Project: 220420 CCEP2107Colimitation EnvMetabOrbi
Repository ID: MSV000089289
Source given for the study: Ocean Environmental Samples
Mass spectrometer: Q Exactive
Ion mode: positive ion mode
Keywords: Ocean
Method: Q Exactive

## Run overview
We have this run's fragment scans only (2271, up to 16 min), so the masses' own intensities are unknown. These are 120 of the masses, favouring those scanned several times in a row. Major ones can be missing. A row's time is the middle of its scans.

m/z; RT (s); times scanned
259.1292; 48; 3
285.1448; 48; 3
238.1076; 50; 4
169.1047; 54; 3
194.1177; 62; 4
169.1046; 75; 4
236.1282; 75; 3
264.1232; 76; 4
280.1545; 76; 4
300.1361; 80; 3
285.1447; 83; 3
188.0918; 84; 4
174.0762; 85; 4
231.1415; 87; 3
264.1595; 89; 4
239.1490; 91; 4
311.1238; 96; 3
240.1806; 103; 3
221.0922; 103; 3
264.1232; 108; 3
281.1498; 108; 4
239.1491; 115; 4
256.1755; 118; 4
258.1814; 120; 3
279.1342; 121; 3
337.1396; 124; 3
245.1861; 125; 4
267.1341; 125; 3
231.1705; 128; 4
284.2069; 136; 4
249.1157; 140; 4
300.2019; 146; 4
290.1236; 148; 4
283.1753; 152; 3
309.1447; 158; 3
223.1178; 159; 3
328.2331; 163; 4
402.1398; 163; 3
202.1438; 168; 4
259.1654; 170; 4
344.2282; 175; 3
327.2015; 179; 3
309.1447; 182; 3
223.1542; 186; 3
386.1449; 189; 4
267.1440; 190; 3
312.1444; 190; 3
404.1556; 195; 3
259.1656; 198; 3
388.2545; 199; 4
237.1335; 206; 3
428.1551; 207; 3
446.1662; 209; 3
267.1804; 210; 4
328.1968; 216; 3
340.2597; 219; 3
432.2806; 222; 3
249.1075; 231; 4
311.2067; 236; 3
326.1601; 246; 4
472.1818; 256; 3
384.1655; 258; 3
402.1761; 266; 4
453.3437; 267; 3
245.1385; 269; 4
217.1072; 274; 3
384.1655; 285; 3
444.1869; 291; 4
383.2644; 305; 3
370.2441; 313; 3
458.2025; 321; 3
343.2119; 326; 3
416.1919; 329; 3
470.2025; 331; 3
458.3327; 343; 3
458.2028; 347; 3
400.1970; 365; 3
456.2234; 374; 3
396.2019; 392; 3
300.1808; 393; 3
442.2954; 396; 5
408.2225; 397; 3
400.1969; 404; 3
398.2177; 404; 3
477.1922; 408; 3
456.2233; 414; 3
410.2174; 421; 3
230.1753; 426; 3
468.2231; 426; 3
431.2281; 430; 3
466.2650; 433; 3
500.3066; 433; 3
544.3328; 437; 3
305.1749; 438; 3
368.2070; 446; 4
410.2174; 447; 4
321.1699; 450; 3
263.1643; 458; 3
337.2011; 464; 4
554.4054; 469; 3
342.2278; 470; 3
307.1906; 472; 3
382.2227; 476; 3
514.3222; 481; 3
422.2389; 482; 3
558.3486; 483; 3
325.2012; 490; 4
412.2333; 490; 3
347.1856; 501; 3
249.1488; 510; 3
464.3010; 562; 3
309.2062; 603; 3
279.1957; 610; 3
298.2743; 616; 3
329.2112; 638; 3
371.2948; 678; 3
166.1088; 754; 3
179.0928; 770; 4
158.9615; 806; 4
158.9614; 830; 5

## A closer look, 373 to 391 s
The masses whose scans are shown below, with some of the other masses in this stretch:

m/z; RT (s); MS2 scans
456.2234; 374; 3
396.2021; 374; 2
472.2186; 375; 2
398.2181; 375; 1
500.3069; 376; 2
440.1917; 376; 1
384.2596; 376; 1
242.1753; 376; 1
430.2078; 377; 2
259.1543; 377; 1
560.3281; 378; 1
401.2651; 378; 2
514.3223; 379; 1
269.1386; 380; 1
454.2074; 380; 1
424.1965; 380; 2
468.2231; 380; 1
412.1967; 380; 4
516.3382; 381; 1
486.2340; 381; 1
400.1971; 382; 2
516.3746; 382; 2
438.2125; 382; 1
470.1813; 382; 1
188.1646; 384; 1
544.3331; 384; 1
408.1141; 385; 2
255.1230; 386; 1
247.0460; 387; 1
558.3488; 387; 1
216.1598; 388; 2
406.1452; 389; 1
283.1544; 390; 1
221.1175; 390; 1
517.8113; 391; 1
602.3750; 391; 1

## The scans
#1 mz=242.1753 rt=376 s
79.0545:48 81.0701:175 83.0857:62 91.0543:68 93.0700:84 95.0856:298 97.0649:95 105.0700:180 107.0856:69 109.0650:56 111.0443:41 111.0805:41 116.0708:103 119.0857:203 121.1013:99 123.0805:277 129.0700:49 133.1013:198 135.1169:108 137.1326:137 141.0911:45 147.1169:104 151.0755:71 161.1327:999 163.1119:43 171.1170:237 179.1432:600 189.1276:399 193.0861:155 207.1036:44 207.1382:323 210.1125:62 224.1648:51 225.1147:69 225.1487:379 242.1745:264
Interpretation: Composition C13H24NO3+; not identified further. (p = 0.99).
Assigned peaks:
- 79.0545: C6H7+
- 81.0701: C6H9+
- 83.0857: C6H11+
- 91.0543: C7H7+
- 93.0700: C7H9+
- 95.0856: C7H11+
- 97.0649: C6H9O+
- 105.0700: C8H9+
- 107.0856: C8H11+
- 109.0650: C7H9O+
- 111.0443: C6H7O2+
- 111.0805: C7H11O+
- 116.0708: C5H10NO2+
- 119.0857: C9H11+
- 121.1013: C9H13+
- 123.0805: C8H11O+
- 129.0700: C10H9+
- 133.1013: C10H13+
- 135.1169: C10H15+
- 137.1326: C10H17+
- 141.0911: C8H13O2+
- 147.1169: C11H15+
- 161.1327: C12H17+
- 163.1119: C11H15O+
- 171.1170: C13H15+
- 179.1432: C12H19O+ loss of CH5NO2
- 189.1276: C13H17O+ loss of 2 H2O + NH3
- 207.1382: C13H19O2+ loss of H2O + NH3
- 224.1648: C13H22NO2+ loss of H2O
- 225.1487: C13H21O3+ loss of NH3
- 242.1745: C13H24NO3+ (precursor)

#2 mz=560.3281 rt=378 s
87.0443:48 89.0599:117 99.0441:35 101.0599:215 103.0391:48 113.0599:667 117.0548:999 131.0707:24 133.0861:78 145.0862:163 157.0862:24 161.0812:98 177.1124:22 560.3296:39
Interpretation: Likely formula C24H46O13 ([M+NH4]+, ion C24H50NO13+). (p = 0.99).
Assigned peaks:
- 87.0443: C4H7O2+
- 89.0599: C4H9O2+
- 101.0599: C5H9O2+
- 103.0391: C4H7O3+
- 113.0599: C6H9O2+
- 117.0548: C5H9O3+
- 133.0861: C6H13O3+
- 145.0862: C7H13O3+
- 161.0812: C7H13O4+
- 560.3296: C24H50NO13+ (precursor)
Ranked candidates for C24H46O13 [M+NH4]+:
- CCOC(=O)CCOCCOCCOCCOCCOCCOCCOCCOCCOCC(=O)OC, p=0.37
- COC(=O)CCOCCOCCOCCOCCOCCOCCOCCOCCOCCC(=O)OC, p=0.13
- CCOC(=O)CCOCCOCCOCCOCCOCCOCCOCCOCCOCCC(=O)O, p=0.08
- something else, p=0.42

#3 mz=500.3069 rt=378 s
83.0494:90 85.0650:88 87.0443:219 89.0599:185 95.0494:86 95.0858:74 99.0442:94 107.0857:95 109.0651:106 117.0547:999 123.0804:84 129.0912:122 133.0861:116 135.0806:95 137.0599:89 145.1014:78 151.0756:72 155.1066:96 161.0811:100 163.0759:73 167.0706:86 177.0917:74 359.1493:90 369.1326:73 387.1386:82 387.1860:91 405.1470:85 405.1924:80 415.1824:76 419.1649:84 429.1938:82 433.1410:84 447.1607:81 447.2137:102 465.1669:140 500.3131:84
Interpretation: Likely formula C22H42O11 ([M+NH4]+, ion C22H46NO11+). (p = 0.92).
Assigned peaks:
- 83.0494: C5H7O+
- 85.0650: C5H9O+
- 87.0443: C4H7O2+
- 89.0599: C4H9O2+
- 95.0494: C6H7O+
- 95.0858: C7H11+
- 99.0442: C5H7O2+
- 107.0857: C8H11+
- 109.0651: C7H9O+
- 117.0547: C5H9O3+
- 123.0804: C8H11O+
- 129.0912: C7H13O2+
- 133.0861: C6H13O3+
- 135.0806: C9H11O+
- 137.0599: C8H9O2+
- 145.1014: C11H13+
- 151.0756: C9H11O2+
- 155.1066: C9H15O2+
- 161.0811: C7H13O4+
- 163.0759: C10H11O2+
- 167.0706: C9H11O3+
- 177.0917: C11H13O2+
- 387.1860: C15H31O11+
Ranked candidates for C22H42O11 [M+NH4]+:
- C=CCOCCOCCOCCOCCOCCOCCOCCOCCOCC(=O)OC, p=0.26
- something else, p=0.74

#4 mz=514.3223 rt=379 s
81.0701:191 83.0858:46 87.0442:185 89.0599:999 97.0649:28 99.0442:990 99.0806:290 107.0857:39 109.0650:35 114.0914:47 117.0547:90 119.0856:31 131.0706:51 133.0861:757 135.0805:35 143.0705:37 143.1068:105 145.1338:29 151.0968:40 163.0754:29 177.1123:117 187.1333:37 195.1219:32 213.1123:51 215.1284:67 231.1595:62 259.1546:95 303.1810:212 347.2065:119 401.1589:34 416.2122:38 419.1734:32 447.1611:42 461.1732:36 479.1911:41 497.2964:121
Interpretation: Likely formula C23H44O11 ([M+NH4]+, ion C23H48NO11+). (p = 0.95).
Assigned peaks:
- 81.0701: C6H9+
- 83.0858: C6H11+
- 87.0442: C4H7O2+
- 89.0599: C4H9O2+
- 99.0442: C5H7O2+
- 99.0806: C6H11O+
- 117.0547: C5H9O3+
- 131.0706: C6H11O3+
- 133.0861: C6H13O3+
- 143.1068: C8H15O2+
- 151.0968: C6H15O4+
- 177.1123: C8H17O4+
- 213.1123: C11H17O4+
- 215.1284: C11H19O4+
- 231.1595: C12H23O4+
- 259.1546: C13H23O5+
- 497.2964: C23H45O11+ loss of NH3

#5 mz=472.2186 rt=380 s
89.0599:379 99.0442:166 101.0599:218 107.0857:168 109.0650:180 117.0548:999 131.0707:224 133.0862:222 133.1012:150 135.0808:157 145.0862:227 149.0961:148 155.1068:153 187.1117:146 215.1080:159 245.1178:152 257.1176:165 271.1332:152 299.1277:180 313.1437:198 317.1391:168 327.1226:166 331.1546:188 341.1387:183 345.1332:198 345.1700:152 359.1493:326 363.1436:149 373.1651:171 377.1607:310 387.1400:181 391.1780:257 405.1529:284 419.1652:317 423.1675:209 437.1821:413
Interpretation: Likely formula C22H30O10 ([M+NH4]+, ion C22H34NO10+). (p = 0.93).
Assigned peaks:
- 89.0599: C4H9O2+
- 99.0442: C5H7O2+
- 101.0599: C5H9O2+
- 107.0857: C8H11+
- 109.0650: C7H9O+
- 117.0548: C5H9O3+
- 131.0707: C6H11O3+
- 133.0862: C6H13O3+
- 133.1012: C10H13+
- 135.0808: C9H11O+
- 145.0862: C7H13O3+
- 149.0961: C10H13O+
- 155.1068: C9H15O2+
- 187.1117: C13H15O+
- 245.1178: C15H17O3+
- 257.1176: C16H17O3+
- 313.1437: C19H21O4+
- 327.1226: C19H19O5+
- 331.1546: C19H23O5+
- 341.1387: C20H21O5+
- 345.1332: C19H21O6+
- 345.1700: C20H25O5+
- 359.1493: C20H23O6+
- 363.1436: C19H23O7+
- 373.1651: C21H25O6+
- 377.1607: C20H25O7+
- 437.1821: C22H29O9+ loss of H2O + NH3

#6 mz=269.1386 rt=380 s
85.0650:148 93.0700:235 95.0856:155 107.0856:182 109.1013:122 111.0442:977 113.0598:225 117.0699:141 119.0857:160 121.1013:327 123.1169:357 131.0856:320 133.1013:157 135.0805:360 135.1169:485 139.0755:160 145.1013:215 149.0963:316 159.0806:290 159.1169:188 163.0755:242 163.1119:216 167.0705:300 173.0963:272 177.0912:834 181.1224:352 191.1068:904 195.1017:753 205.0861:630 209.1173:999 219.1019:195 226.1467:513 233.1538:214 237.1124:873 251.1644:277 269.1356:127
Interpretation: Composition C14H21O5+; not identified further. (p = 1.00).
Assigned peaks:
- 85.0650: C5H9O+
- 93.0700: C7H9+
- 95.0856: C7H11+
- 107.0856: C8H11+
- 109.1013: C8H13+
- 111.0442: C6H7O2+
- 113.0598: C6H9O2+
- 117.0699: C9H9+
- 119.0857: C9H11+
- 121.1013: C9H13+
- 123.1169: C9H15+
- 131.0856: C10H11+
- 133.1013: C10H13+
- 135.0805: C9H11O+
- 135.1169: C10H15+
- 139.0755: C8H11O2+
- 145.1013: C11H13+
- 149.0963: C10H13O+
- 159.0806: C11H11O+
- 159.1169: C12H15+
- 163.0755: C10H11O2+
- 163.1119: C11H15O+
- 167.0705: C9H11O3+
- 173.0963: C12H13O+
- 177.0912: C11H13O2+ loss of C3H8O3
- 181.1224: C11H17O2+ loss of C3H4O3
- 191.1068: C12H15O2+ loss of C2H6O3
- 195.1017: C11H15O3+ loss of C3H6O2
- 205.0861: C12H13O3+
- 209.1173: C12H17O3+ loss of C2H4O2
- 219.1019: C13H15O3+
- 237.1124: C13H17O4+ loss of CH4O
- 269.1356: C14H21O5+ (precursor)

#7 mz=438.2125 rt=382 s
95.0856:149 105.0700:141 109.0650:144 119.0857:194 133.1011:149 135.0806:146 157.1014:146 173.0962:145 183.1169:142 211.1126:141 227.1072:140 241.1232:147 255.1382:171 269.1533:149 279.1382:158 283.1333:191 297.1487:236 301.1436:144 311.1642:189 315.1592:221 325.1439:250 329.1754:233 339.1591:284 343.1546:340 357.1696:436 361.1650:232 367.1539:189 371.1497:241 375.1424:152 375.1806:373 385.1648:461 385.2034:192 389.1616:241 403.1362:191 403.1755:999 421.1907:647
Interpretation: Likely formula C22H28O8 ([M+NH4]+, ion C22H32NO8+). (p = 0.95).
Assigned peaks:
- 95.0856: C7H11+
- 105.0700: C8H9+
- 109.0650: C7H9O+
- 119.0857: C9H11+
- 133.1011: C10H13+
- 135.0806: C9H11O+
- 157.1014: C12H13+
- 173.0962: C12H13O+
- 183.1169: C14H15+
- 211.1126: C15H15O+
- 227.1072: C15H15O2+
- 241.1232: C16H17O2+
- 255.1382: C17H19O2+
- 269.1533: C18H21O2+
- 279.1382: C19H19O2+
- 297.1487: C19H21O3+
- 301.1436: C18H21O4+
- 311.1642: C20H23O3+
- 315.1592: C19H23O4+
- 325.1439: C20H21O4+
- 329.1754: C20H25O4+
- 339.1591: C21H23O4+
- 343.1546: C20H23O5+
- 357.1696: C21H25O5+
- 361.1650: C20H25O6+ loss of C2H7NO2
- 367.1539: C22H23O5+
- 371.1497: C21H23O6+
- 375.1806: C21H27O6+ loss of CH5NO2
- 385.1648: C22H25O6+ loss of 2 H2O + NH3
- 403.1755: C22H27O7+ loss of H2O + NH3

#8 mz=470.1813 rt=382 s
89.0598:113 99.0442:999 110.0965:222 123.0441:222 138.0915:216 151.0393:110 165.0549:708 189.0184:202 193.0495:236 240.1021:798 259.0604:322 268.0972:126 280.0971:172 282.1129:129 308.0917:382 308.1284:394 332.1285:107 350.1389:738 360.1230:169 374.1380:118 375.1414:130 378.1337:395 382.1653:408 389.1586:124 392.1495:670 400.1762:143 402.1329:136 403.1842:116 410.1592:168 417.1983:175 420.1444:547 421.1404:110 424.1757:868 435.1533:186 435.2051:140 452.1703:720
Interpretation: Composition C25H28NO8+; not identified further. (p = 1.00).
Assigned peaks:
- 89.0598: C4H9O2+
- 99.0442: C5H7O2+
- 110.0965: C7H12N+
- 123.0441: C7H7O2+
- 138.0915: C8H12NO+
- 151.0393: C8H7O3+
- 165.0549: C9H9O3+
- 193.0495: C10H9O4+
- 240.1021: C15H14NO2+
- 259.0604: C14H11O5+
- 268.0972: C16H14NO3+
- 280.0971: C17H14NO3+
- 282.1129: C17H16NO3+
- 308.0917: C18H14NO4+
- 308.1284: C19H18NO3+
- 332.1285: C21H18NO3+
- 350.1389: C21H20NO4+
- 360.1230: C22H18NO4+
- 374.1380: C23H20NO4+
- 378.1337: C22H20NO5+ loss of C3H8O3
- 382.1653: C22H24NO5+ loss of C3H4O3
- 392.1495: C23H22NO5+ loss of C2H6O3
- 400.1762: C22H26NO6+ loss of C3H2O2
- 402.1329: C24H20NO5+
- 410.1592: C23H24NO6+ loss of C2H4O2
- 420.1444: C24H22NO6+
- 424.1757: C24H26NO6+ loss of CH2O2
- 452.1703: C25H26NO7+ loss of H2O

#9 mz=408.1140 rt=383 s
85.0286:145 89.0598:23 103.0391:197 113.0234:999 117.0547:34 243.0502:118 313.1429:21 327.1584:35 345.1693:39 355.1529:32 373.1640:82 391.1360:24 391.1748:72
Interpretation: Likely formula C15H18O12 ([M+NH4]+, ion C15H22NO12+). (p = 0.96).
Assigned peaks:
- 85.0286: C4H5O2+
- 103.0391: C4H7O3+
- 113.0234: C5H5O3+
- 243.0502: C10H11O7+

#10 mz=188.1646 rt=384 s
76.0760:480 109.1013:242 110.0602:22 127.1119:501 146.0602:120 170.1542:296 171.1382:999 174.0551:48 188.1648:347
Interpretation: Composition C10H22NO2+; not identified further. (p = 1.00).
Assigned peaks:
- 76.0760: C3H10NO+
- 109.1013: C8H13+
- 127.1119: C8H15O+ loss of C2H7NO
- 170.1542: C10H20NO+ loss of H2O
- 171.1382: C10H19O2+ loss of NH3
- 188.1648: C10H22NO2+ (precursor)

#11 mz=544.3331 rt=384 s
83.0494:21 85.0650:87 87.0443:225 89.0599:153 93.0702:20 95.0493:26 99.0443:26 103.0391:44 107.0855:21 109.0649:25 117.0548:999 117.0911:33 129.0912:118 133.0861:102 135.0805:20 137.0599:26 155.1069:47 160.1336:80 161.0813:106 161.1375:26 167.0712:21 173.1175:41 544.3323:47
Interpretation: Likely formula C24H46O12 ([M+NH4]+, ion C24H50NO12+). (p = 0.96).
Assigned peaks:
- 85.0650: C5H9O+
- 87.0443: C4H7O2+
- 89.0599: C4H9O2+
- 103.0391: C4H7O3+
- 117.0548: C5H9O3+
- 129.0912: C7H13O2+
- 133.0861: C6H13O3+
- 155.1069: C9H15O2+
- 160.1336: C8H18NO2+
- 161.0813: C7H13O4+
- 173.1175: C9H17O3+
- 544.3323: C24H50NO12+ (precursor)
Ranked candidates for C24H46O12 [M+NH4]+:
- C=CCOCCOCCOCCOCCOCCOCCOCCOCCOCCOCC(=O)OC, p=0.39
- COC(=O)COCCOCCOCCOCCOCCOCCOCCOCCOC1CCCCO1, p=0.03
- something else, p=0.58

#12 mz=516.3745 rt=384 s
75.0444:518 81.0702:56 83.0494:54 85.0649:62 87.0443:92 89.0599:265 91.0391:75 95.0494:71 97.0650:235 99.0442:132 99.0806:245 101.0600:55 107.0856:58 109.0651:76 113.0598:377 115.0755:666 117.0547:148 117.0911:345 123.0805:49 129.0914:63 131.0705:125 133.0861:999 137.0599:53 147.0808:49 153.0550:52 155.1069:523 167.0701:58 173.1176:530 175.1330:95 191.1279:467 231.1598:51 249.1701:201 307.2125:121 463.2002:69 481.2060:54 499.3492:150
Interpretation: Likely formula C24H50O10 ([M+NH4]+, ion C24H54NO10+). (p = 0.92).
Assigned peaks:
- 75.0444: C3H7O2+
- 81.0702: C6H9+
- 83.0494: C5H7O+
- 85.0649: C5H9O+
- 87.0443: C4H7O2+
- 89.0599: C4H9O2+
- 91.0391: C3H7O3+
- 95.0494: C6H7O+
- 97.0650: C6H9O+
- 99.0442: C5H7O2+
- 99.0806: C6H11O+
- 101.0600: C5H9O2+
- 107.0856: C8H11+
- 109.0651: C7H9O+
- 113.0598: C6H9O2+
- 115.0755: C6H11O2+
- 117.0547: C5H9O3+
- 117.0911: C6H13O2+
- 123.0805: C8H11O+
- 129.0914: C7H13O2+
- 131.0705: C6H11O3+
- 133.0861: C6H13O3+
- 137.0599: C8H9O2+
- 147.0808: C10H11O+
- 153.0550: C8H9O3+
- 155.1069: C9H15O2+
- 167.0701: C9H11O3+
- 173.1176: C9H17O3+
- 175.1330: C9H19O3+
- 191.1279: C9H19O4+
- 231.1598: C12H23O4+
- 249.1701: C12H25O5+
- 499.3492: C24H51O10+ loss of NH3

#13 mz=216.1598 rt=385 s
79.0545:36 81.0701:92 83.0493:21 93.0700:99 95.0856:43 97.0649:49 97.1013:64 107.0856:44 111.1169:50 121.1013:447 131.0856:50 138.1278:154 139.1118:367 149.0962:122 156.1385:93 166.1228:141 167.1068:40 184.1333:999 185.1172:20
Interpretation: Likely formula C11H21NO3 ([M+H]+, ion C11H22NO3+). (p = 1.00).
Assigned peaks:
- 81.0701: C6H9+
- 93.0700: C7H9+
- 95.0856: C7H11+
- 97.0649: C6H9O+
- 97.1013: C7H13+
- 107.0856: C8H11+
- 111.1169: C8H15+
- 121.1013: C9H13+
- 131.0856: C10H11+
- 138.1278: C9H16N+ loss of C2H6O3
- 139.1118: C9H15O+ loss of C2H7NO2
- 149.0962: C10H13O+
- 156.1385: C9H18NO+ loss of C2H4O2
- 166.1228: C10H16NO+
- 167.1068: C10H15O2+
- 184.1333: C10H18NO2+ loss of CH4O

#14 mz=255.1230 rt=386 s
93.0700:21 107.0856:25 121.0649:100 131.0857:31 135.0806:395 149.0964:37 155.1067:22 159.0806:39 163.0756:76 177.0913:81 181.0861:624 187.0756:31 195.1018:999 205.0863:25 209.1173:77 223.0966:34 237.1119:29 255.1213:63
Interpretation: Likely formula C13H18O5 ([M+H]+, ion C13H19O5+). (p = 0.93).
Assigned peaks:
- 121.0649: C8H9O+
- 135.0806: C9H11O+
- 163.0756: C10H11O2+ loss of C3H8O3
- 177.0913: C11H13O2+ loss of C2H6O3
- 181.0861: C10H13O3+ loss of C3H6O2
- 195.1018: C11H15O3+ loss of C2H4O2
- 209.1173: C12H17O3+ loss of CH2O2
- 255.1213: C13H19O5+ (precursor)

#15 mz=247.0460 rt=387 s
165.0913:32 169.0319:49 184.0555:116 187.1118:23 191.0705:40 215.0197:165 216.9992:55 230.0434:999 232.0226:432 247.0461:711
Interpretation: Likely formula C10H14O3S2 ([M+H]+, ion C10H15O3S2+). (p = 0.96). Class: Benzene and substituted derivatives.
Assigned peaks:
- 169.0319: C8H9O2S+ loss of C2H6OS
- 184.0555: C9H12O2S+•
- 215.0197: C9H11O2S2+ loss of CH4O
- 216.9992: C8H9O3S2+ loss of C2H6
- 230.0434: C10H14O2S2+•
- 232.0226: C9H12O3S2+•
- 247.0461: C10H15O3S2+ (precursor)
Ranked candidates for C10H14O3S2 [M+H]+:
- COc1cc([S+](C)[O-])c(OC)cc1SC (in silico), p=0.22
- something else, p=0.78

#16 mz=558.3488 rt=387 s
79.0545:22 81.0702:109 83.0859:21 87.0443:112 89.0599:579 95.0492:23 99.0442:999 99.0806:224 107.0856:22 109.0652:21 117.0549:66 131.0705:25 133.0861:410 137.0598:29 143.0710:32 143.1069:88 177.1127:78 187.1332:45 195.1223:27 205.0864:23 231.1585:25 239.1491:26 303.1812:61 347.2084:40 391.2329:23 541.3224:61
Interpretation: Likely formula C25H48O12 ([M+NH4]+, ion C25H52NO12+). (p = 0.98).
Assigned peaks:
- 81.0702: C6H9+
- 87.0443: C4H7O2+
- 89.0599: C4H9O2+
- 99.0442: C5H7O2+
- 99.0806: C6H11O+
- 117.0549: C5H9O3+
- 133.0861: C6H13O3+
- 143.1069: C8H15O2+
- 177.1127: C8H17O4+
- 187.1332: C10H19O3+
- 303.1812: C15H27O6+
- 541.3224: C25H49O12+ loss of NH3

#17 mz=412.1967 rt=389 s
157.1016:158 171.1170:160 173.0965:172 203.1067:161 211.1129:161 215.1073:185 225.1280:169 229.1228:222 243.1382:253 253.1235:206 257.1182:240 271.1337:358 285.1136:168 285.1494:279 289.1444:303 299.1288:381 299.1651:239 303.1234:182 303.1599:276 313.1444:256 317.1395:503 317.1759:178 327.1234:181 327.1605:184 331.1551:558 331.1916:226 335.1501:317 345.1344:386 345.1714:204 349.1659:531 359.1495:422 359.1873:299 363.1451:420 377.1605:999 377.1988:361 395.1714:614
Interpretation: Likely formula C20H26O8 ([M+NH4]+, ion C20H30NO8+). (p = 0.96).
Assigned peaks:
- 157.1016: C12H13+
- 171.1170: C13H15+
- 173.0965: C12H13O+
- 203.1067: C13H15O2+
- 211.1129: C15H15O+
- 215.1073: C14H15O2+
- 225.1280: C16H17O+
- 229.1228: C15H17O2+
- 243.1382: C16H19O2+
- 253.1235: C17H17O2+
- 271.1337: C17H19O3+
- 285.1494: C18H21O3+
- 289.1444: C17H21O4+
- 299.1288: C18H19O4+
- 299.1651: C19H23O3+
- 303.1234: C17H19O5+
- 303.1599: C18H23O4+
- 313.1444: C19H21O4+
- 317.1395: C18H21O5+
- 317.1759: C19H25O4+ loss of CH5NO4
- 327.1234: C19H19O5+
- 331.1551: C19H23O5+
- 335.1501: C18H23O6+ loss of C2H7NO2
- 345.1344: C19H21O6+
- 349.1659: C19H25O6+ loss of CH5NO2
- 359.1495: C20H23O6+ loss of 2 H2O + NH3
- 363.1451: C19H23O7+
- 377.1605: C20H25O7+ loss of H2O + NH3
- 395.1714: C20H27O8+ loss of NH3

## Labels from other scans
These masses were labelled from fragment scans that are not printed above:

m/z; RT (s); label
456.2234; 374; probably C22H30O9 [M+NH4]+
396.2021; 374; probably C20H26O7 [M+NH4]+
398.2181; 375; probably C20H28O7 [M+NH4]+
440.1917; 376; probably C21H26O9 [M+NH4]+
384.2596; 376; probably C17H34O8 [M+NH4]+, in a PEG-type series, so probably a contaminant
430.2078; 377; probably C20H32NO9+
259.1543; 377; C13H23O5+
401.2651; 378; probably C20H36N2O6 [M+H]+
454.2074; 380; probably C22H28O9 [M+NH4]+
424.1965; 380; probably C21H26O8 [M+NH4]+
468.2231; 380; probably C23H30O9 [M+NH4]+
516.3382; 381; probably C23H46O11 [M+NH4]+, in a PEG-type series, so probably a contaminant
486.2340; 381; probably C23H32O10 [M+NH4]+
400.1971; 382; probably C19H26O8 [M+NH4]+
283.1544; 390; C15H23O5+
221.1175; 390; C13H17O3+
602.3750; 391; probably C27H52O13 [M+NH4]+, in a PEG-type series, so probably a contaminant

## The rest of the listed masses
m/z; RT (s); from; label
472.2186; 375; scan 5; probably C22H30O10 [M+NH4]+
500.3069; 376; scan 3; probably C22H42O11 [M+NH4]+, in a PEG-type series, so probably a contaminant
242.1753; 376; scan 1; C13H24NO3+
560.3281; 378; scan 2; probably C24H46O13 [M+NH4]+, in a PEG-type series, so probably a contaminant
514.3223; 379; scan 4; probably C23H44O11 [M+NH4]+, in a PEG-type series, so probably a contaminant
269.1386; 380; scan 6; C14H21O5+
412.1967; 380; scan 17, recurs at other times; probably C20H26O8 [M+NH4]+ (perhaps background, or a peak's tail)
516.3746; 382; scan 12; probably C24H50O10 [M+NH4]+
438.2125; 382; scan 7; probably C22H28O8 [M+NH4]+
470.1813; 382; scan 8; C25H28NO8+
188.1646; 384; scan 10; C10H22NO2+
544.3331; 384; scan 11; probably C24H46O12 [M+NH4]+, in a PEG-type series, so probably a contaminant
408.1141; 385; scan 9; probably C15H18O12 [M+NH4]+
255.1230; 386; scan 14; probably C13H18O5 [M+H]+
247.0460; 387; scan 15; probably C10H14O3S2 [M+H]+
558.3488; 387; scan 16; probably C25H48O12 [M+NH4]+, in a PEG-type series, so probably a contaminant
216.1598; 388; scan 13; probably C11H21NO3 [M+H]+
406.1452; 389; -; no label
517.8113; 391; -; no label